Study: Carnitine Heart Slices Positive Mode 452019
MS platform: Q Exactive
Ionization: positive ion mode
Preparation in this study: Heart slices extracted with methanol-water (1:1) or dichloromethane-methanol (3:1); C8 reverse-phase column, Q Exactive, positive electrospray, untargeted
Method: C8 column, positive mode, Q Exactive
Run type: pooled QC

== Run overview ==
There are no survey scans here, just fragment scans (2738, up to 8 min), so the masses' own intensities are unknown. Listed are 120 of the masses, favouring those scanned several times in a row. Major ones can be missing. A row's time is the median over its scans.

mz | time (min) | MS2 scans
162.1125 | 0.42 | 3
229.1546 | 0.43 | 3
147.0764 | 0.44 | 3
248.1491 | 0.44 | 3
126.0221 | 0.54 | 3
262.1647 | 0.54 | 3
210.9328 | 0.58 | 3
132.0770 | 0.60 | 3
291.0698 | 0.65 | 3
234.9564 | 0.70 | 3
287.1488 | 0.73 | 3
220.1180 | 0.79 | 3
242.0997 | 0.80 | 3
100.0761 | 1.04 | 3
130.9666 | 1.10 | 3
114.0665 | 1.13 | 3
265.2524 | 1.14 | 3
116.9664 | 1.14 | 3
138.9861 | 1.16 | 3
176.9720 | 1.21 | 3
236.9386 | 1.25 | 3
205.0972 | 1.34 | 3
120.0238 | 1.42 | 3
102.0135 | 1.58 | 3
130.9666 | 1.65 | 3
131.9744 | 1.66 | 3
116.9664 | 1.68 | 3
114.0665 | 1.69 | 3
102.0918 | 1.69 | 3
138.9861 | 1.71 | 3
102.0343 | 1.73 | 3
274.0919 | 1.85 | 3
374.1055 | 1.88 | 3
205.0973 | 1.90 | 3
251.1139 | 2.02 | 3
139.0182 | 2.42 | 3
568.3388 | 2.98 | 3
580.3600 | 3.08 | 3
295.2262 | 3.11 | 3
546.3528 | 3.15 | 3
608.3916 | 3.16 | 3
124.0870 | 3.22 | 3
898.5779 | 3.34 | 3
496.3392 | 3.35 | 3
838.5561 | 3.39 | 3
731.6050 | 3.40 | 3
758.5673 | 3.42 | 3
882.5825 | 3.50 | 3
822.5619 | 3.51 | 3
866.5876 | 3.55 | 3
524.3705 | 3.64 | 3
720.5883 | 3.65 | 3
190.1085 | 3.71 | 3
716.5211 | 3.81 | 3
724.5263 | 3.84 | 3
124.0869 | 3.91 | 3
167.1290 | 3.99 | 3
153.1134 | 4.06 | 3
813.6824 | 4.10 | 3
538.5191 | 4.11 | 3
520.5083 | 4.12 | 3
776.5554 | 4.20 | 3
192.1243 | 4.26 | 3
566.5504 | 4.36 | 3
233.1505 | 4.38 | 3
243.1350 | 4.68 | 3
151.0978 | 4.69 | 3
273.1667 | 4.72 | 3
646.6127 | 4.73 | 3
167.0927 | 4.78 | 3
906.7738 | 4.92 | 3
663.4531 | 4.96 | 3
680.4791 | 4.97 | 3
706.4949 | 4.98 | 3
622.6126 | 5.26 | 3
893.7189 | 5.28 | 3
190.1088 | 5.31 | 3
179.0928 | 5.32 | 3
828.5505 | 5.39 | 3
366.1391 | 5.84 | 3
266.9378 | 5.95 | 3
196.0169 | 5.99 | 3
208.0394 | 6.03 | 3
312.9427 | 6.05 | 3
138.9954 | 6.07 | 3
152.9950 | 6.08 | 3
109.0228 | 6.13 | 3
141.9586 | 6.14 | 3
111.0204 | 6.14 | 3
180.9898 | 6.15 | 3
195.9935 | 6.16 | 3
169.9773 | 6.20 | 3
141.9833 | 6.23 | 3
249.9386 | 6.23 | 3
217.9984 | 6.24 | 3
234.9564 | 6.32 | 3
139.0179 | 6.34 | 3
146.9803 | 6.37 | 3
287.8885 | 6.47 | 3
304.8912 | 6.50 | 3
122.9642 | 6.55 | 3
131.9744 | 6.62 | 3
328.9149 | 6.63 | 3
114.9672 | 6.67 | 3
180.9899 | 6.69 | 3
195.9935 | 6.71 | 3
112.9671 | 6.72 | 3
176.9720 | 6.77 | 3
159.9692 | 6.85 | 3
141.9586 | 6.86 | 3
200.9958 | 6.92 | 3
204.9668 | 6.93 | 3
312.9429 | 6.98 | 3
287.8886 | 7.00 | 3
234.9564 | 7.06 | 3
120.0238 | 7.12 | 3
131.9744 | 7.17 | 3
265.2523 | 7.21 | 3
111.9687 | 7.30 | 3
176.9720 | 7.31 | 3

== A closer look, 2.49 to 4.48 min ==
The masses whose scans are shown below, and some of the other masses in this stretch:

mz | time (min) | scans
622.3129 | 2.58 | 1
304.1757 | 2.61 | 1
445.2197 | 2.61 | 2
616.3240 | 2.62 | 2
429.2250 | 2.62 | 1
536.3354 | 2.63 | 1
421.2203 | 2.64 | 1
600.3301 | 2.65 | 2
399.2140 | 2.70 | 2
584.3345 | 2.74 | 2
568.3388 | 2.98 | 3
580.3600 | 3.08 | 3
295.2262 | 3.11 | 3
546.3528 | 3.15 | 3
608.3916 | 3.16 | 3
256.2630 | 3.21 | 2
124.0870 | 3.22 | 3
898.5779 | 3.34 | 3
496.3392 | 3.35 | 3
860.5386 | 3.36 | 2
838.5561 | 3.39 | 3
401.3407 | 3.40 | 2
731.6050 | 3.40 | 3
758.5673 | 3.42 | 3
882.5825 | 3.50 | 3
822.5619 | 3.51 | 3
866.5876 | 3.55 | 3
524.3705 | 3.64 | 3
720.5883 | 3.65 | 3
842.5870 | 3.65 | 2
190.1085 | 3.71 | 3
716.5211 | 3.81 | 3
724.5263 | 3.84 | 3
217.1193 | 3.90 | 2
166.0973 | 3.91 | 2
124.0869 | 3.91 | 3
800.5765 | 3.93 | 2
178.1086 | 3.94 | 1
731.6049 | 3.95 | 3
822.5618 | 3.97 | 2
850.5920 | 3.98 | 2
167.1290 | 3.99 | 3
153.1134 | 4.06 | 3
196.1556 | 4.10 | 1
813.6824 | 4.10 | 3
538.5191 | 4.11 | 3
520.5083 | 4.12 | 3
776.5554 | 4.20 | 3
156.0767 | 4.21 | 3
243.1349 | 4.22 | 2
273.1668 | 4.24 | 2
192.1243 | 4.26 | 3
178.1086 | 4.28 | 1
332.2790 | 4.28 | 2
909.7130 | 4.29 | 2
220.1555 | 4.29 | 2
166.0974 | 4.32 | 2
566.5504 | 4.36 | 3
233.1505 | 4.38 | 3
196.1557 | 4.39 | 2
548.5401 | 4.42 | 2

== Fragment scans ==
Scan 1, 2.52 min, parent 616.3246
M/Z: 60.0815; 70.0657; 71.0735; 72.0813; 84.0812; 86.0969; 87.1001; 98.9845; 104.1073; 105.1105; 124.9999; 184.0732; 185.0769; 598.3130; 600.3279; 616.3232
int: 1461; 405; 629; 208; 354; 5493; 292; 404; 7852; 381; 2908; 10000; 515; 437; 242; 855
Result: A weak lead: LPC 22:6;O3, C30H50NO10P, [M+H]+. Confidence 0.67.
Fragment ions:
- m/z 60.0815 C3H10N+
- m/z 70.0657 C4H8N+
- m/z 86.0969 C5H12N+
- m/z 98.9845 H4O4P+
- m/z 104.1073 C5H14NO+
- m/z 124.9999 C2H6O4P+
- m/z 184.0732 C5H15NO4P+
- m/z 598.3130 C30H49NO9P+ loss of H2O
- m/z 616.3232 C30H51NO10P+ (precursor)

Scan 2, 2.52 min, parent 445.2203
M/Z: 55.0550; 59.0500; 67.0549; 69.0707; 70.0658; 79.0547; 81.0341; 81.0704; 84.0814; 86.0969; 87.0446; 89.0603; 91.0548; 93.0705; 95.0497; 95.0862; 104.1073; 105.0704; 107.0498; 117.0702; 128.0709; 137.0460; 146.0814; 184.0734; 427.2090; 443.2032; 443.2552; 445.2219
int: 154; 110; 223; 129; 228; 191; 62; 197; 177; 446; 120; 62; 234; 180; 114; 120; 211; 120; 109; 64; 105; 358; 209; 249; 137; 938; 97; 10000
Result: Fragments with one fitting formula: 146.0814 C6H12NO3+, 128.0709 C6H10NO2+, 117.0702 C9H9+, 107.0498 C7H7O+, 105.0704 C8H9+, 104.1073 C5H14NO+, 95.0862 C7H11+, 95.0497 C6H7O+, 93.0705 C7H9+, 91.0548 C7H7+, 89.0603 C4H9O2+, 87.0446 C4H7O2+, 86.0969 C5H12N+, 84.0814 C5H10N+, 81.0704 C6H9+, 81.0341 C5H5O+, 79.0547 C6H7+, 70.0658 C4H8N+, 69.0707 C5H9+, 67.0549 C5H7+, 59.0500 C3H7O+, 55.0550 C4H7+. Possible markers: 104.1073 (choline), 91.0548 (benzyl or tropylium), 84.0814 (lysine or pipecolate immonium). No formula scored well. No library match.

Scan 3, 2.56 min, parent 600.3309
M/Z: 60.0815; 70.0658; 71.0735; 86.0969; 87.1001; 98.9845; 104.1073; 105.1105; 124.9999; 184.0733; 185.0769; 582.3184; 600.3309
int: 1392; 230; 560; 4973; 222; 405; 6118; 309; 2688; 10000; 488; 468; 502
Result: Ion C30H51NO9P+, likely [M+H]+ of C30H50NO9P; structure open. Confidence 0.74. Likely class: Glycerophospholipids.
Fragment ions:
- m/z 60.0815 C3H10N+
- m/z 86.0969 C5H12N+
- m/z 98.9845 H4O4P+
- m/z 104.1073 C5H14NO+
- m/z 124.9999 C2H6O4P+
- m/z 184.0733 C5H15NO4P+
- m/z 582.3184 C30H49NO8P+ loss of H2O
- m/z 600.3309 C30H51NO9P+ (precursor)

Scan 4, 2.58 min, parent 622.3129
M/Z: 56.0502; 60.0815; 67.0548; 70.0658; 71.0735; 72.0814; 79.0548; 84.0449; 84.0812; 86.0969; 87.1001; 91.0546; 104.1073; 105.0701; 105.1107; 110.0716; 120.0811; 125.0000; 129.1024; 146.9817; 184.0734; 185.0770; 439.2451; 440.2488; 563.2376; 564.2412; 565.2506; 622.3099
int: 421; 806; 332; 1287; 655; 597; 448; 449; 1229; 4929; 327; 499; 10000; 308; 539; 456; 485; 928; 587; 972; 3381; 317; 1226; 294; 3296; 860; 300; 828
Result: Comes out with scan 3, and together they fit one molecule, C30H50NO9P, as [M+H]+ there and [M+Na]+ here. A weak lead: PC 22:5;O, C30H50NO9P, [M+Na]+. Confidence 0.55.
Fragment ions:
- m/z 56.0502 C3H6N+
- m/z 60.0815 C3H10N+
- m/z 70.0658 C4H8N+
- m/z 72.0814 C4H10N+
- m/z 79.0548 C6H7+
- m/z 84.0449 C4H6NO+
- m/z 84.0812 C5H10N+
- m/z 86.0969 C5H12N+
- m/z 91.0546 C7H7+
- m/z 104.1073 C5H14NO+
- m/z 120.0811 C8H10N+
- m/z 146.9817 C2H5NaO4P+
- m/z 563.2376 C27H41NaO9P+ loss of C3H9N
- m/z 622.3099 C30H50NNaO9P+ (precursor)

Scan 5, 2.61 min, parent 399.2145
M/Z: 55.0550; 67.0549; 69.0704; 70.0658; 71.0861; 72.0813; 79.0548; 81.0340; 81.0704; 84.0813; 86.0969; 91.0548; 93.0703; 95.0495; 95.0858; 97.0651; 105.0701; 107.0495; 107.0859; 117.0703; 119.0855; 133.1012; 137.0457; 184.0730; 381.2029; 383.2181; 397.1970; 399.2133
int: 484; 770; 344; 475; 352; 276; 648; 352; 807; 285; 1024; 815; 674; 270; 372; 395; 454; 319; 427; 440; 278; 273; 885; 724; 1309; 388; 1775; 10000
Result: Fragments with one fitting formula: 133.1012 C10H13+, 119.0855 C9H11+, 117.0703 C9H9+, 107.0859 C8H11+, 107.0495 C7H7O+, 105.0701 C8H9+, 97.0651 C6H9O+, 95.0858 C7H11+, 95.0495 C6H7O+, 93.0703 C7H9+, 91.0548 C7H7+, 86.0969 C5H12N+, 84.0813 C5H10N+, 81.0704 C6H9+, 81.0340 C5H5O+, 79.0548 C6H7+, 72.0813 C4H10N+, 71.0861 C5H11+, 70.0658 C4H8N+, 69.0704 C5H9+, 67.0549 C5H7+, 55.0550 C4H7+. Possible markers: 91.0548 (benzyl or tropylium), 84.0813 (lysine or pipecolate immonium), 70.0658 (proline immonium). No formula scored well. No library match.

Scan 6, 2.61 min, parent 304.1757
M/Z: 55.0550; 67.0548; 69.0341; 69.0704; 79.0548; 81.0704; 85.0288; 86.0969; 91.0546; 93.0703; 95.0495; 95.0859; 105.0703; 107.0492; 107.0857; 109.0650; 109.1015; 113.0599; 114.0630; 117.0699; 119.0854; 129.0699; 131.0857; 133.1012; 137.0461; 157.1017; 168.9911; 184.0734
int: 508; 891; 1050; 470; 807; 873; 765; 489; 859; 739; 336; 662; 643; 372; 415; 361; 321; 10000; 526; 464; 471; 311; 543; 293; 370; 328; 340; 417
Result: Ion C14H26NO6+, likely [M+NH4]+ of C14H22O6; structure open. This scan alone may not settle the call. Confidence 0.89.
Possible structures for C14H22O6 [M+NH4]+ (probability):
- C=C(C)C(=O)OCCOCCOCCOC(=O)C(=C)C 0.45
- none of these 0.55
Fragment ions:
- m/z 55.0550 C4H7+
- m/z 67.0548 C5H7+
- m/z 69.0341 C4H5O+
- m/z 69.0704 C5H9+
- m/z 79.0548 C6H7+
- m/z 81.0704 C6H9+
- m/z 85.0288 C4H5O2+
- m/z 91.0546 C7H7+
- m/z 93.0703 C7H9+
- m/z 95.0859 C7H11+
- m/z 105.0703 C8H9+
- m/z 107.0857 C8H11+
- m/z 113.0599 C6H9O2+
- m/z 117.0699 C9H9+
- m/z 119.0854 C9H11+
- m/z 131.0857 C10H11+

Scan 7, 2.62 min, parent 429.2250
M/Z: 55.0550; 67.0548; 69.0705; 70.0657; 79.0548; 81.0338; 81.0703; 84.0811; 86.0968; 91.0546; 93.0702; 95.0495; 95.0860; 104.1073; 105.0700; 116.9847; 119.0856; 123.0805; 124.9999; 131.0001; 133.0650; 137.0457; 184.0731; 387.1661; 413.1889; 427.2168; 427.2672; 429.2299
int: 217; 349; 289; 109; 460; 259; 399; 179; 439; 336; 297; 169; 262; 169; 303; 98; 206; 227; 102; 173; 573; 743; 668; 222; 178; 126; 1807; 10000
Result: Fragments with one fitting formula: 119.0856 C9H11+, 105.0700 C8H9+, 104.1073 C5H14NO+, 95.0860 C7H11+, 95.0495 C6H7O+, 93.0702 C7H9+, 91.0546 C7H7+, 86.0968 C5H12N+, 84.0811 C5H10N+, 81.0703 C6H9+, 81.0338 C5H5O+, 79.0548 C6H7+, 70.0657 C4H8N+, 69.0705 C5H9+, 67.0548 C5H7+, 55.0550 C4H7+. Possible markers: 91.0546 (benzyl or tropylium). No formula scored well. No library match.

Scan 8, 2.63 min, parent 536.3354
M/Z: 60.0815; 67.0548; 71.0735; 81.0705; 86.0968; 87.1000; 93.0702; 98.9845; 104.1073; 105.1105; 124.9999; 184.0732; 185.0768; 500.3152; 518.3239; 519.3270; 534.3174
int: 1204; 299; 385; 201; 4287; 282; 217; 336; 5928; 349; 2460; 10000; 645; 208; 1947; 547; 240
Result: Ion C26H51NO8P+, likely [M+H]+ of C26H50NO8P; structure open. Confidence 0.98. Likely class: Glycerophospholipids.
Fragment ions:
- m/z 60.0815 C3H10N+
- m/z 86.0968 C5H12N+
- m/z 104.1073 C5H14NO+
- m/z 124.9999 C2H6O4P+
- m/z 184.0732 C5H15NO4P+
- m/z 518.3239 C26H49NO7P+ loss of H2O

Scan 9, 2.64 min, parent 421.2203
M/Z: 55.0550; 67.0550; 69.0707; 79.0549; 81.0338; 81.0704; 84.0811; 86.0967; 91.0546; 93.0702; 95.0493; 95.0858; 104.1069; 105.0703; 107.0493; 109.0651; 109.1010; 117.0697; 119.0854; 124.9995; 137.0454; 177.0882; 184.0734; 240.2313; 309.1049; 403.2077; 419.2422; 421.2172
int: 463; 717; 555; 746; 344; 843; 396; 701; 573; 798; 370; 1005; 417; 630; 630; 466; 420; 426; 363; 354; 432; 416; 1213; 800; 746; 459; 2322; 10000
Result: Fragments with one fitting formula: 119.0854 C9H11+, 117.0697 C9H9+, 109.1010 C8H13+, 109.0651 C7H9O+, 105.0703 C8H9+, 104.1069 C5H14NO+, 95.0858 C7H11+, 95.0493 C6H7O+, 93.0702 C7H9+, 91.0546 C7H7+, 86.0967 C5H12N+, 84.0811 C5H10N+, 81.0704 C6H9+, 81.0338 C5H5O+, 79.0549 C6H7+, 69.0707 C5H9+, 67.0550 C5H7+, 55.0550 C4H7+. Possible markers: 104.1069 (choline), 91.0546 (benzyl or tropylium), 84.0811 (lysine or pipecolate immonium). No formula scored well. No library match.

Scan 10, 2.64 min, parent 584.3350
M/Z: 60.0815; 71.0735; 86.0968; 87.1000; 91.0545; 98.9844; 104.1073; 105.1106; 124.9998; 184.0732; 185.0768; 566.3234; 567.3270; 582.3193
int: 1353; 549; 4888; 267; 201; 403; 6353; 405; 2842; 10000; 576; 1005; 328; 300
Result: A weak lead: LPC 22:6;O, C30H50NO8P, [M+H]+. Confidence 0.59.
Fragment ions:
- m/z 60.0815 C3H10N+
- m/z 86.0968 C5H12N+
- m/z 98.9844 H4O4P+
- m/z 104.1073 C5H14NO+
- m/z 124.9998 C2H6O4P+
- m/z 184.0732 C5H15NO4P+
- m/z 566.3234 C30H49NO7P+ loss of H2O

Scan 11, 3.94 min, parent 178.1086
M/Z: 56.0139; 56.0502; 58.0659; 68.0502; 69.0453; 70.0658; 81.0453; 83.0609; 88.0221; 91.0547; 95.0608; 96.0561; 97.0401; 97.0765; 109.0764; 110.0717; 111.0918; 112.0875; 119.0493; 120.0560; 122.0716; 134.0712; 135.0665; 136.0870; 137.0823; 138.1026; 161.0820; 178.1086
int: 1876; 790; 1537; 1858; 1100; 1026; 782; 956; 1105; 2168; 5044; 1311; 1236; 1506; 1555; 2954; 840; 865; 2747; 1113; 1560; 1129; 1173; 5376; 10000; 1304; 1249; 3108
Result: The ion is C8H12N5+. Confidence 1.00.
Fragment ions:
- m/z 56.0502 C3H6N+
- m/z 58.0659 C3H8N+
- m/z 68.0502 C4H6N+
- m/z 69.0453 C3H5N2+
- m/z 70.0658 C4H8N+
- m/z 81.0453 C4H5N2+ loss of C4H7N3
- m/z 83.0609 C4H7N2+ loss of C4H5N3
- m/z 95.0608 C5H7N2+ loss of C3H5N3
- m/z 96.0561 C4H6N3+ loss of C4H6N2
- m/z 97.0765 C5H9N2+ loss of C3H3N3
- m/z 109.0764 C6H9N2+ loss of C2H3N3
- m/z 110.0717 C5H8N3+ loss of C3H4N2
- m/z 111.0918 C6H11N2+ loss of C2HN3
- m/z 112.0875 C5H10N3+ loss of C3H2N2
- m/z 120.0560 C6H6N3+ loss of C2H6N2
- m/z 122.0716 C6H8N3+ loss of C2H4N2
- m/z 134.0712 C7H8N3+ loss of CH4N2
- m/z 135.0665 C6H7N4+ loss of C2H5N
- m/z 136.0870 C7H10N3+ loss of CH2N2
- m/z 137.0823 C6H9N4+ loss of C2H3N
- m/z 138.1026 C7H12N3+ loss of CN2
- m/z 161.0820 C8H9N4+ loss of NH3
- m/z 178.1086 C8H12N5+ (precursor)

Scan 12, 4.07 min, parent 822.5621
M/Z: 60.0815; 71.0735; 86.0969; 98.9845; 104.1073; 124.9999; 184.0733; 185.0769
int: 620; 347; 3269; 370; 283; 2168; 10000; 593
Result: Tentative composition C44H82NNaO9P+. Confidence 0.86. Likely class: Glycerophospholipids. This ion alone may not settle the call.
Fragment ions:
- m/z 60.0815 C3H10N+
- m/z 86.0969 C5H12N+

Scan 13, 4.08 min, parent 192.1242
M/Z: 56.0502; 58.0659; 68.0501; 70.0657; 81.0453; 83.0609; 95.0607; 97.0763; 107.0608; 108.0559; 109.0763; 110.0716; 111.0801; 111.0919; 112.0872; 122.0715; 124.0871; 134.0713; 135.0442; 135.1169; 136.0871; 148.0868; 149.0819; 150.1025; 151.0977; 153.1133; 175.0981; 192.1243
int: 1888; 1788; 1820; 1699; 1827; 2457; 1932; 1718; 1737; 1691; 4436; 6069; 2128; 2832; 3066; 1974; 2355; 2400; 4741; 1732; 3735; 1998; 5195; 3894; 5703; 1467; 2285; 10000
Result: Tentative composition C9H14N5+. Confidence 0.78.
Fragment ions:
- m/z 56.0502 C3H6N+
- m/z 58.0659 C3H8N+
- m/z 68.0501 C4H6N+
- m/z 70.0657 C4H8N+
- m/z 81.0453 C4H5N2+
- m/z 83.0609 C4H7N2+
- m/z 95.0607 C5H7N2+ loss of C4H7N3
- m/z 97.0763 C5H9N2+ loss of C4H5N3
- m/z 107.0608 C6H7N2+ loss of C3H7N3
- m/z 108.0559 C5H6N3+ loss of C4H8N2
- m/z 109.0763 C6H9N2+ loss of C3H5N3
- m/z 110.0716 C5H8N3+ loss of C4H6N2
- m/z 111.0919 C6H11N2+ loss of C3H3N3
- m/z 112.0872 C5H10N3+ loss of C4H4N2
- m/z 122.0715 C6H8N3+ loss of C3H6N2
- m/z 124.0871 C6H10N3+ loss of C3H4N2
- m/z 134.0713 C7H8N3+ loss of C2H6N2
- m/z 136.0871 C7H10N3+ loss of C2H4N2
- m/z 148.0868 C8H10N3+ loss of CH4N2
- m/z 149.0819 C7H9N4+ loss of C2H5N
- m/z 150.1025 C8H12N3+ loss of CH2N2
- m/z 151.0977 C7H11N4+ loss of C2H3N
- m/z 153.1133 C7H13N4+ loss of C2HN
- m/z 175.0981 C9H11N4+ loss of NH3
- m/z 192.1243 C9H14N5+ (precursor)

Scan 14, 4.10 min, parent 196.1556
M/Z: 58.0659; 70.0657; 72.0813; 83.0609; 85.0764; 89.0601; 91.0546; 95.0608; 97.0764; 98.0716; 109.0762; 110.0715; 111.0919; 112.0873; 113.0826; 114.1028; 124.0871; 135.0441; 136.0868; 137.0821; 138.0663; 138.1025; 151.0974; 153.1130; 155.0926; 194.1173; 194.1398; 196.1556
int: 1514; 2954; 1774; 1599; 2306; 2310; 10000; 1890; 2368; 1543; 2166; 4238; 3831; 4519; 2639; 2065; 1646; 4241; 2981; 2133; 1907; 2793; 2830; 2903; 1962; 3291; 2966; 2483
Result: The ion is C9H18N5+. This ion alone may not settle the call. Confidence 0.96.
Fragment ions:
- m/z 58.0659 C3H8N+
- m/z 70.0657 C4H8N+
- m/z 72.0813 C4H10N+
- m/z 83.0609 C4H7N2+
- m/z 85.0764 C4H9N2+
- m/z 95.0608 C5H7N2+
- m/z 97.0764 C5H9N2+ loss of C4H9N3
- m/z 98.0716 C4H8N3+ loss of C5H10N2
- m/z 109.0762 C6H9N2+ loss of C3H9N3
- m/z 110.0715 C5H8N3+ loss of C4H10N2
- m/z 111.0919 C6H11N2+ loss of C3H7N3
- m/z 112.0873 C5H10N3+ loss of C4H8N2
- m/z 113.0826 C4H9N4+ loss of C5H9N
- m/z 114.1028 C5H12N3+ loss of C4H6N2
- m/z 124.0871 C6H10N3+ loss of C3H8N2
- m/z 136.0868 C7H10N3+ loss of C2H8N2
- m/z 137.0821 C6H9N4+ loss of C3H9N
- m/z 138.1025 C7H12N3+ loss of C2H6N2
- m/z 151.0974 C7H11N4+ loss of C2H7N
- m/z 153.1130 C7H13N4+ loss of C2H5N
- m/z 196.1556 C9H18N5+ (precursor)

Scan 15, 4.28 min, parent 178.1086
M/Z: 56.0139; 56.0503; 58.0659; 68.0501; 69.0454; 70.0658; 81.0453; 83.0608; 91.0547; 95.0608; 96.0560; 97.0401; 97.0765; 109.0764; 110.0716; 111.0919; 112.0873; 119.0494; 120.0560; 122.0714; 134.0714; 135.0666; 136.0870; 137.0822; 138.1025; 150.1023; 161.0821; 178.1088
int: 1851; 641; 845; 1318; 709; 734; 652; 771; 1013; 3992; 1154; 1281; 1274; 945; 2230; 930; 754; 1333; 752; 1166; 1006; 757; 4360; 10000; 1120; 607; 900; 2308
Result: The ion is C8H12N5+. Confidence 1.00.
Fragment ions:
- m/z 56.0503 C3H6N+
- m/z 58.0659 C3H8N+
- m/z 68.0501 C4H6N+
- m/z 69.0454 C3H5N2+
- m/z 70.0658 C4H8N+
- m/z 81.0453 C4H5N2+ loss of C4H7N3
- m/z 83.0608 C4H7N2+ loss of C4H5N3
- m/z 95.0608 C5H7N2+ loss of C3H5N3
- m/z 96.0560 C4H6N3+ loss of C4H6N2
- m/z 97.0765 C5H9N2+ loss of C3H3N3
- m/z 109.0764 C6H9N2+ loss of C2H3N3
- m/z 110.0716 C5H8N3+ loss of C3H4N2
- m/z 111.0919 C6H11N2+ loss of C2HN3
- m/z 112.0873 C5H10N3+ loss of C3H2N2
- m/z 120.0560 C6H6N3+ loss of C2H6N2
- m/z 122.0714 C6H8N3+ loss of C2H4N2
- m/z 134.0714 C7H8N3+ loss of CH4N2
- m/z 135.0666 C6H7N4+ loss of C2H5N
- m/z 136.0870 C7H10N3+ loss of CH2N2
- m/z 137.0822 C6H9N4+ loss of C2H3N
- m/z 138.1025 C7H12N3+ loss of CN2
- m/z 161.0821 C8H9N4+ loss of NH3
- m/z 178.1088 C8H12N5+ (precursor)

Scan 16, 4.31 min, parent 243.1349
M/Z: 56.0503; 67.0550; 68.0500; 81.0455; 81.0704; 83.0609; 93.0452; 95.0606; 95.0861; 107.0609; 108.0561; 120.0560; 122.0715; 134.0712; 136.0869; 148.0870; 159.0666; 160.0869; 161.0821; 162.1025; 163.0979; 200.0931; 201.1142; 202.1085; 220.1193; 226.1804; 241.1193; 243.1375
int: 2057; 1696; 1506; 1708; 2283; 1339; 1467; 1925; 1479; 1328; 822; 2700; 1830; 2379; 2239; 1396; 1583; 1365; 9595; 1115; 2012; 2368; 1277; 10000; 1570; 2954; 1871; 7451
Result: Fragments with one fitting formula: 162.1025 C9H12N3+, 160.0869 C9H10N3+, 148.0870 C8H10N3+, 136.0869 C7H10N3+, 134.0712 C7H8N3+, 122.0715 C6H8N3+, 120.0560 C6H6N3+, 107.0609 C6H7N2+, 95.0861 C7H11+, 95.0606 C5H7N2+, 93.0452 C5H5N2+, 83.0609 C4H7N2+, 81.0704 C6H9+, 81.0455 C4H5N2+, 68.0500 C4H6N+, 67.0550 C5H7+, 56.0503 C3H6N+. Ranked ion formulas (unconfirmed): C12H15N6+ 0.40. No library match.

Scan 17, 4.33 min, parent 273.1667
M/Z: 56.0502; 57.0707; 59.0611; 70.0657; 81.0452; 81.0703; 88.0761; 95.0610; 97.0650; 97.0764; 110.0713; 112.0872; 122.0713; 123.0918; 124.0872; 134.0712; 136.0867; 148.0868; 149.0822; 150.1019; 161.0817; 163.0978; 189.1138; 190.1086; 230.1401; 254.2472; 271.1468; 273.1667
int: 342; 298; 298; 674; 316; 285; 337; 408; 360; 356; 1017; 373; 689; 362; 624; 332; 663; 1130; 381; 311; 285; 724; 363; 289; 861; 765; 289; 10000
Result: Tentative composition C10H21N6O3+. This spectrum alone may not be enough to confirm it. Confidence 0.55.
Possible structures for C10H20N6O3 [M+H]+ (probability):
- NC(N)=NCCCC(N)C(=O)NCC(=O)NCC=O 0.09
- CC(=O)NC(CCCN=C(N)N)C(=O)NCC(N)=O (in silico) 0.07
- NCC(=O)NC(CCCN=C(N)N)C(=O)NCC=O 0.03
- none of these 0.81
Fragment ions:
- m/z 56.0502 C3H6N+
- m/z 57.0707 C4H9+
- m/z 59.0611 C2H7N2+
- m/z 70.0657 C4H8N+
- m/z 81.0452 C4H5N2+
- m/z 81.0703 C6H9+
- m/z 88.0761 C4H10NO+
- m/z 95.0610 C5H7N2+
- m/z 97.0650 C6H9O+
- m/z 97.0764 C5H9N2+
- m/z 110.0713 C5H8N3+
- m/z 112.0872 C5H10N3+
- m/z 122.0713 C6H8N3+
- m/z 123.0918 C7H11N2+
- m/z 124.0872 C6H10N3+
- m/z 134.0712 C7H8N3+
- m/z 136.0867 C7H10N3+
- m/z 148.0868 C8H10N3+
- m/z 149.0822 C7H9N4+
- m/z 161.0817 C8H9N4+
- m/z 163.0978 C8H11N4+
- m/z 190.1086 C9H12N5+
- m/z 273.1667 C10H21N6O3+ (precursor)

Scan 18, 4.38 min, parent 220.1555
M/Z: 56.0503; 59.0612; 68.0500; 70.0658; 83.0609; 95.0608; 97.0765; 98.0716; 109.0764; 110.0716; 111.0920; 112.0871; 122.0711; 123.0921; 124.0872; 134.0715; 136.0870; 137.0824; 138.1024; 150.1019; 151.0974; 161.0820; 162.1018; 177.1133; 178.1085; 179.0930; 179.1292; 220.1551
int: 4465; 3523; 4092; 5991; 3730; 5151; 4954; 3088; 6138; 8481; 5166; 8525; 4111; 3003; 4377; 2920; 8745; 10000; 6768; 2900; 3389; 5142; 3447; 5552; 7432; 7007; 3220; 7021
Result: Tentative composition C11H18N5+. Confidence 0.52.
Fragment ions:
- m/z 56.0503 C3H6N+
- m/z 59.0612 C2H7N2+
- m/z 68.0500 C4H6N+
- m/z 70.0658 C4H8N+
- m/z 83.0609 C4H7N2+
- m/z 95.0608 C5H7N2+
- m/z 97.0765 C5H9N2+
- m/z 98.0716 C4H8N3+
- m/z 109.0764 C6H9N2+
- m/z 110.0716 C5H8N3+
- m/z 111.0920 C6H11N2+
- m/z 112.0871 C5H10N3+
- m/z 122.0711 C6H8N3+ loss of C5H10N2
- m/z 123.0921 C7H11N2+ loss of C4H7N3
- m/z 124.0872 C6H10N3+ loss of C5H8N2
- m/z 134.0715 C7H8N3+ loss of C4H10N2
- m/z 136.0870 C7H10N3+ loss of C4H8N2
- m/z 137.0824 C6H9N4+ loss of C5H9N
- m/z 138.1024 C7H12N3+ loss of C4H6N2
- m/z 151.0974 C7H11N4+ loss of C4H7N
- m/z 161.0820 C8H9N4+ loss of C3H9N
- m/z 178.1085 C8H12N5+ loss of C3H6
- m/z 179.1292 C9H15N4+ loss of C2H3N
- m/z 220.1551 C11H18N5+ (precursor)

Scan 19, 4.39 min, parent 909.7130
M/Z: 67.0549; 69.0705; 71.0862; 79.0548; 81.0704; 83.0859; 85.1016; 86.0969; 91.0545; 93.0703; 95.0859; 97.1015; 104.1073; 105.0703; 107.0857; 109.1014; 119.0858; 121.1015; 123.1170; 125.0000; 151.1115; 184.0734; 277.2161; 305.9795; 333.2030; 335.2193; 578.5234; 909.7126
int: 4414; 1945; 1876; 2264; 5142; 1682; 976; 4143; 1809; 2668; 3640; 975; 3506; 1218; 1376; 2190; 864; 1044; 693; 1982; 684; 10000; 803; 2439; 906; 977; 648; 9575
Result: Fragments with one fitting formula: 123.1170 C9H15+, 121.1015 C9H13+, 119.0858 C9H11+, 109.1014 C8H13+, 107.0857 C8H11+, 105.0703 C8H9+, 104.1073 C5H14NO+, 97.1015 C7H13+, 95.0859 C7H11+, 93.0703 C7H9+, 91.0545 C7H7+, 86.0969 C5H12N+, 85.1016 C6H13+, 83.0859 C6H11+, 81.0704 C6H9+, 79.0548 C6H7+, 71.0862 C5H11+, 69.0705 C5H9+, 67.0549 C5H7+. Possible markers: 104.1073 (choline), 91.0545 (benzyl or tropylium). No formula scored well. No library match.

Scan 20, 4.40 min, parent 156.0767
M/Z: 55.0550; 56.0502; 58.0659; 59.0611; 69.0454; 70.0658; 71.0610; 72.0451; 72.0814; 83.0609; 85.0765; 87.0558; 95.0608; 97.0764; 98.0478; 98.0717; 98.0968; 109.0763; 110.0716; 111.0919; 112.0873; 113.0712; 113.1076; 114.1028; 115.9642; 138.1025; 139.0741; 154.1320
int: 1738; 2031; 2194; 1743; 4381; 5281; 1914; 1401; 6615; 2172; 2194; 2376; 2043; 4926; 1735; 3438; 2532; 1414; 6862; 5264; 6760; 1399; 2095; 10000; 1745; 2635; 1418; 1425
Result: The ion is C6H10N3O2+. Confidence 0.93.
Fragment ions:
- m/z 55.0550 C4H7+
- m/z 56.0502 C3H6N+
- m/z 58.0659 C3H8N+ loss of C3H2N2O2
- m/z 59.0611 C2H7N2+ loss of C4H3NO2
- m/z 69.0454 C3H5N2+ loss of C3H5NO2
- m/z 70.0658 C4H8N+ loss of C2H2N2O2
- m/z 71.0610 C3H7N2+ loss of C3H3NO2
- m/z 72.0451 C3H6NO+ loss of C3H4N2O
- m/z 72.0814 C4H10N+ loss of C2N2O2
- m/z 83.0609 C4H7N2+ loss of C2H3NO2
- m/z 85.0765 C4H9N2+ loss of C2HNO2
- m/z 87.0558 C3H7N2O+ loss of C3H3NO
- m/z 95.0608 C5H7N2+ loss of CH3NO2
- m/z 97.0764 C5H9N2+ loss of CHNO2
- m/z 98.0717 C4H8N3+ loss of C2H2O2
- m/z 110.0716 C5H8N3+ loss of CH2O2
- m/z 112.0873 C5H10N3+ loss of CO2
- m/z 113.0712 C5H9N2O+ loss of HNCO
- m/z 139.0741 C6H9N3O+•

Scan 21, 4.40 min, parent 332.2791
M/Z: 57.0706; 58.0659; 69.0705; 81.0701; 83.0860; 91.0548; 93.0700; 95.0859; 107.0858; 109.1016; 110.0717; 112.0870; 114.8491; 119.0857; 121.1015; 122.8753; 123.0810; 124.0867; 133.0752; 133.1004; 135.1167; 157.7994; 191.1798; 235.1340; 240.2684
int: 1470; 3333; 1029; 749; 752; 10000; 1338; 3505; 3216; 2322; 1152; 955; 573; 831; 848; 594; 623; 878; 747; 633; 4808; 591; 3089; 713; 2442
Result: The ion is C18H38NO4+. This scan alone may not settle the call. Confidence 0.96.
Fragment ions:
- m/z 57.0706 C4H9+
- m/z 69.0705 C5H9+
- m/z 81.0701 C6H9+
- m/z 83.0860 C6H11+
- m/z 91.0548 C7H7+
- m/z 93.0700 C7H9+
- m/z 95.0859 C7H11+
- m/z 107.0858 C8H11+
- m/z 109.1016 C8H13+
- m/z 119.0857 C9H11+
- m/z 121.1015 C9H13+
- m/z 123.0810 C8H11O+
- m/z 135.1167 C10H15+
- m/z 240.2684 C16H34N+ loss of C2H4O4

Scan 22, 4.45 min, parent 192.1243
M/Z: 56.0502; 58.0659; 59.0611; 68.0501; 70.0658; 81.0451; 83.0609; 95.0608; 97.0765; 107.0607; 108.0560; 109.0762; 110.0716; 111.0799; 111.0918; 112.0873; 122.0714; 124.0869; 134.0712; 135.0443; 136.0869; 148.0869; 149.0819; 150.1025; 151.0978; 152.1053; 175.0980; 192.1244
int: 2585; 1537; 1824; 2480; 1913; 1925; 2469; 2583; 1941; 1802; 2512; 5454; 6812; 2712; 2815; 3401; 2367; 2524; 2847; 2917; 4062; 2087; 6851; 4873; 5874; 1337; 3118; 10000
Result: Tentative composition C9H14N5+. Confidence 0.88.
Fragment ions:
- m/z 56.0502 C3H6N+
- m/z 58.0659 C3H8N+
- m/z 59.0611 C2H7N2+
- m/z 68.0501 C4H6N+
- m/z 70.0658 C4H8N+
- m/z 81.0451 C4H5N2+
- m/z 83.0609 C4H7N2+
- m/z 95.0608 C5H7N2+ loss of C4H7N3
- m/z 97.0765 C5H9N2+ loss of C4H5N3
- m/z 107.0607 C6H7N2+ loss of C3H7N3
- m/z 108.0560 C5H6N3+ loss of C4H8N2
- m/z 109.0762 C6H9N2+ loss of C3H5N3
- m/z 110.0716 C5H8N3+ loss of C4H6N2
- m/z 111.0918 C6H11N2+ loss of C3H3N3
- m/z 112.0873 C5H10N3+ loss of C4H4N2
- m/z 122.0714 C6H8N3+ loss of C3H6N2
- m/z 124.0869 C6H10N3+ loss of C3H4N2
- m/z 134.0712 C7H8N3+ loss of C2H6N2
- m/z 136.0869 C7H10N3+ loss of C2H4N2
- m/z 148.0869 C8H10N3+ loss of CH4N2
- m/z 149.0819 C7H9N4+ loss of C2H5N
- m/z 150.1025 C8H12N3+ loss of CH2N2
- m/z 151.0978 C7H11N4+ loss of C2H3N
- m/z 175.0980 C9H11N4+ loss of NH3
- m/z 192.1244 C9H14N5+ (precursor)

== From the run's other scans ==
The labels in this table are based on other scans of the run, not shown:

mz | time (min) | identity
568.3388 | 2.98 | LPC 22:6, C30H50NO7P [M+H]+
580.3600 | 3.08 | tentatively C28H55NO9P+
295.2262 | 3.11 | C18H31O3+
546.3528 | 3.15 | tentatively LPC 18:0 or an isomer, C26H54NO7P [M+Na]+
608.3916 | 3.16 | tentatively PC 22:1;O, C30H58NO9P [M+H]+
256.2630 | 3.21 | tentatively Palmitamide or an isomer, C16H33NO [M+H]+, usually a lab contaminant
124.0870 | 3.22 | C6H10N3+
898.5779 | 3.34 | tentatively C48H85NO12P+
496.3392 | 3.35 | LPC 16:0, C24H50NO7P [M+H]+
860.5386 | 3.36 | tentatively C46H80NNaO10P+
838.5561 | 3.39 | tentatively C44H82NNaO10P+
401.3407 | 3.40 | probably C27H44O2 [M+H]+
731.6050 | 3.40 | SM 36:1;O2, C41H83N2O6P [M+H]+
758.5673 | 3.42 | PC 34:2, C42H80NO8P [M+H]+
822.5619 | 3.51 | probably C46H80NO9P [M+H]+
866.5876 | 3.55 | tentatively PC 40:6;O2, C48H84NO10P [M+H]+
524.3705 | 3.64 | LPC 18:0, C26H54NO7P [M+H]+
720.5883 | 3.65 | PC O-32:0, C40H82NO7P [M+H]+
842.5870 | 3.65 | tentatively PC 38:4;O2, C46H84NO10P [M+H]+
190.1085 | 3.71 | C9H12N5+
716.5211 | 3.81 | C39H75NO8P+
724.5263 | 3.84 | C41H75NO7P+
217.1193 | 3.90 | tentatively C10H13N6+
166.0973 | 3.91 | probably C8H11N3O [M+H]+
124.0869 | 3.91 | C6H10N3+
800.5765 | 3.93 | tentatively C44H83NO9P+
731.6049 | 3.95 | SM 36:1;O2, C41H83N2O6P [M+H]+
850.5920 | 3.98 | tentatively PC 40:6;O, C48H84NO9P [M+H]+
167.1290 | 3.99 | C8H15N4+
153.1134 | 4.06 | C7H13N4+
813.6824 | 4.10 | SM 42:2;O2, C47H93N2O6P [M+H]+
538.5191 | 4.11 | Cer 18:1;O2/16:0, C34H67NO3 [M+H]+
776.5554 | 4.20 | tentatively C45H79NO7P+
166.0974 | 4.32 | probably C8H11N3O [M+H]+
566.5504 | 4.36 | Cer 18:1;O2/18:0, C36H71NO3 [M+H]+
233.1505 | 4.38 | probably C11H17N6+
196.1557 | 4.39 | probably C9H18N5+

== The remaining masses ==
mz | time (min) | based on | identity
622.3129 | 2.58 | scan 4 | tentatively PC 22:5;O, C30H50NO9P [M+Na]+
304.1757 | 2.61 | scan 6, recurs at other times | probably C14H22O6 [M+NH4]+ (perhaps background, or a peak's tail)
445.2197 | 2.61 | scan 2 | no label
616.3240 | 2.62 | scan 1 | tentatively LPC 22:6;O3, C30H50NO10P [M+H]+
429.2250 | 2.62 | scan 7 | no label
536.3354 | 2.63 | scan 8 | probably C26H50NO8P [M+H]+
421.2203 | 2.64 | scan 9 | no label
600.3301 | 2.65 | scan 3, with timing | probably [M+H]+ of the molecule that gives 622.3129 (tentatively PC 22:5;O)
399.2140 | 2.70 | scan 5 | no label
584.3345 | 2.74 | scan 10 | tentatively LPC 22:6;O, C30H50NO8P [M+H]+
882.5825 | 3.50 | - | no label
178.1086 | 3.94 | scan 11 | C8H12N5+
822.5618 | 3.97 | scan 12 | tentatively C44H82NNaO9P+
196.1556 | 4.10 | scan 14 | probably C9H18N5+
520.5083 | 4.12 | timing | probably [M+H-H2O]+ of the molecule that gives 538.5191 (Cer 18:1;O2/16:0)
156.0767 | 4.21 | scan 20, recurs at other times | C6H10N3O2+ (perhaps background, or a peak's tail)
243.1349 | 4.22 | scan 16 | no label
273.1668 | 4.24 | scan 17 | tentatively C10H21N6O3+
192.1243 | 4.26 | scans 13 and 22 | tentatively C9H14N5+
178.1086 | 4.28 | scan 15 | C8H12N5+
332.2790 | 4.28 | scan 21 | probably C18H38NO4+
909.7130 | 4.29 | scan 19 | no label
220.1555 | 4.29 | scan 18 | tentatively C11H18N5+
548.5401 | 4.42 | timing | probably [M+H-H2O]+ of the molecule that gives 566.5504 (Cer 18:1;O2/18:0)

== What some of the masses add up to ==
- At 2.58 min, 2 masses probably come from one molecule, tentatively PC 22:5;O (C30H50NO9P): 622.3129 [M+Na]+ and 600.3301 [M+H]+.
- At 4.11 min, 2 masses probably come from one molecule, Cer 18:1;O2/16:0 (C34H67NO3): 538.5191 [M+H]+ and 520.5083 [M+H-H2O]+.
- At 4.36 min, 2 masses probably come from one molecule, Cer 18:1;O2/18:0 (C36H71NO3): 566.5504 [M+H]+ and 548.5401 [M+H-H2O]+.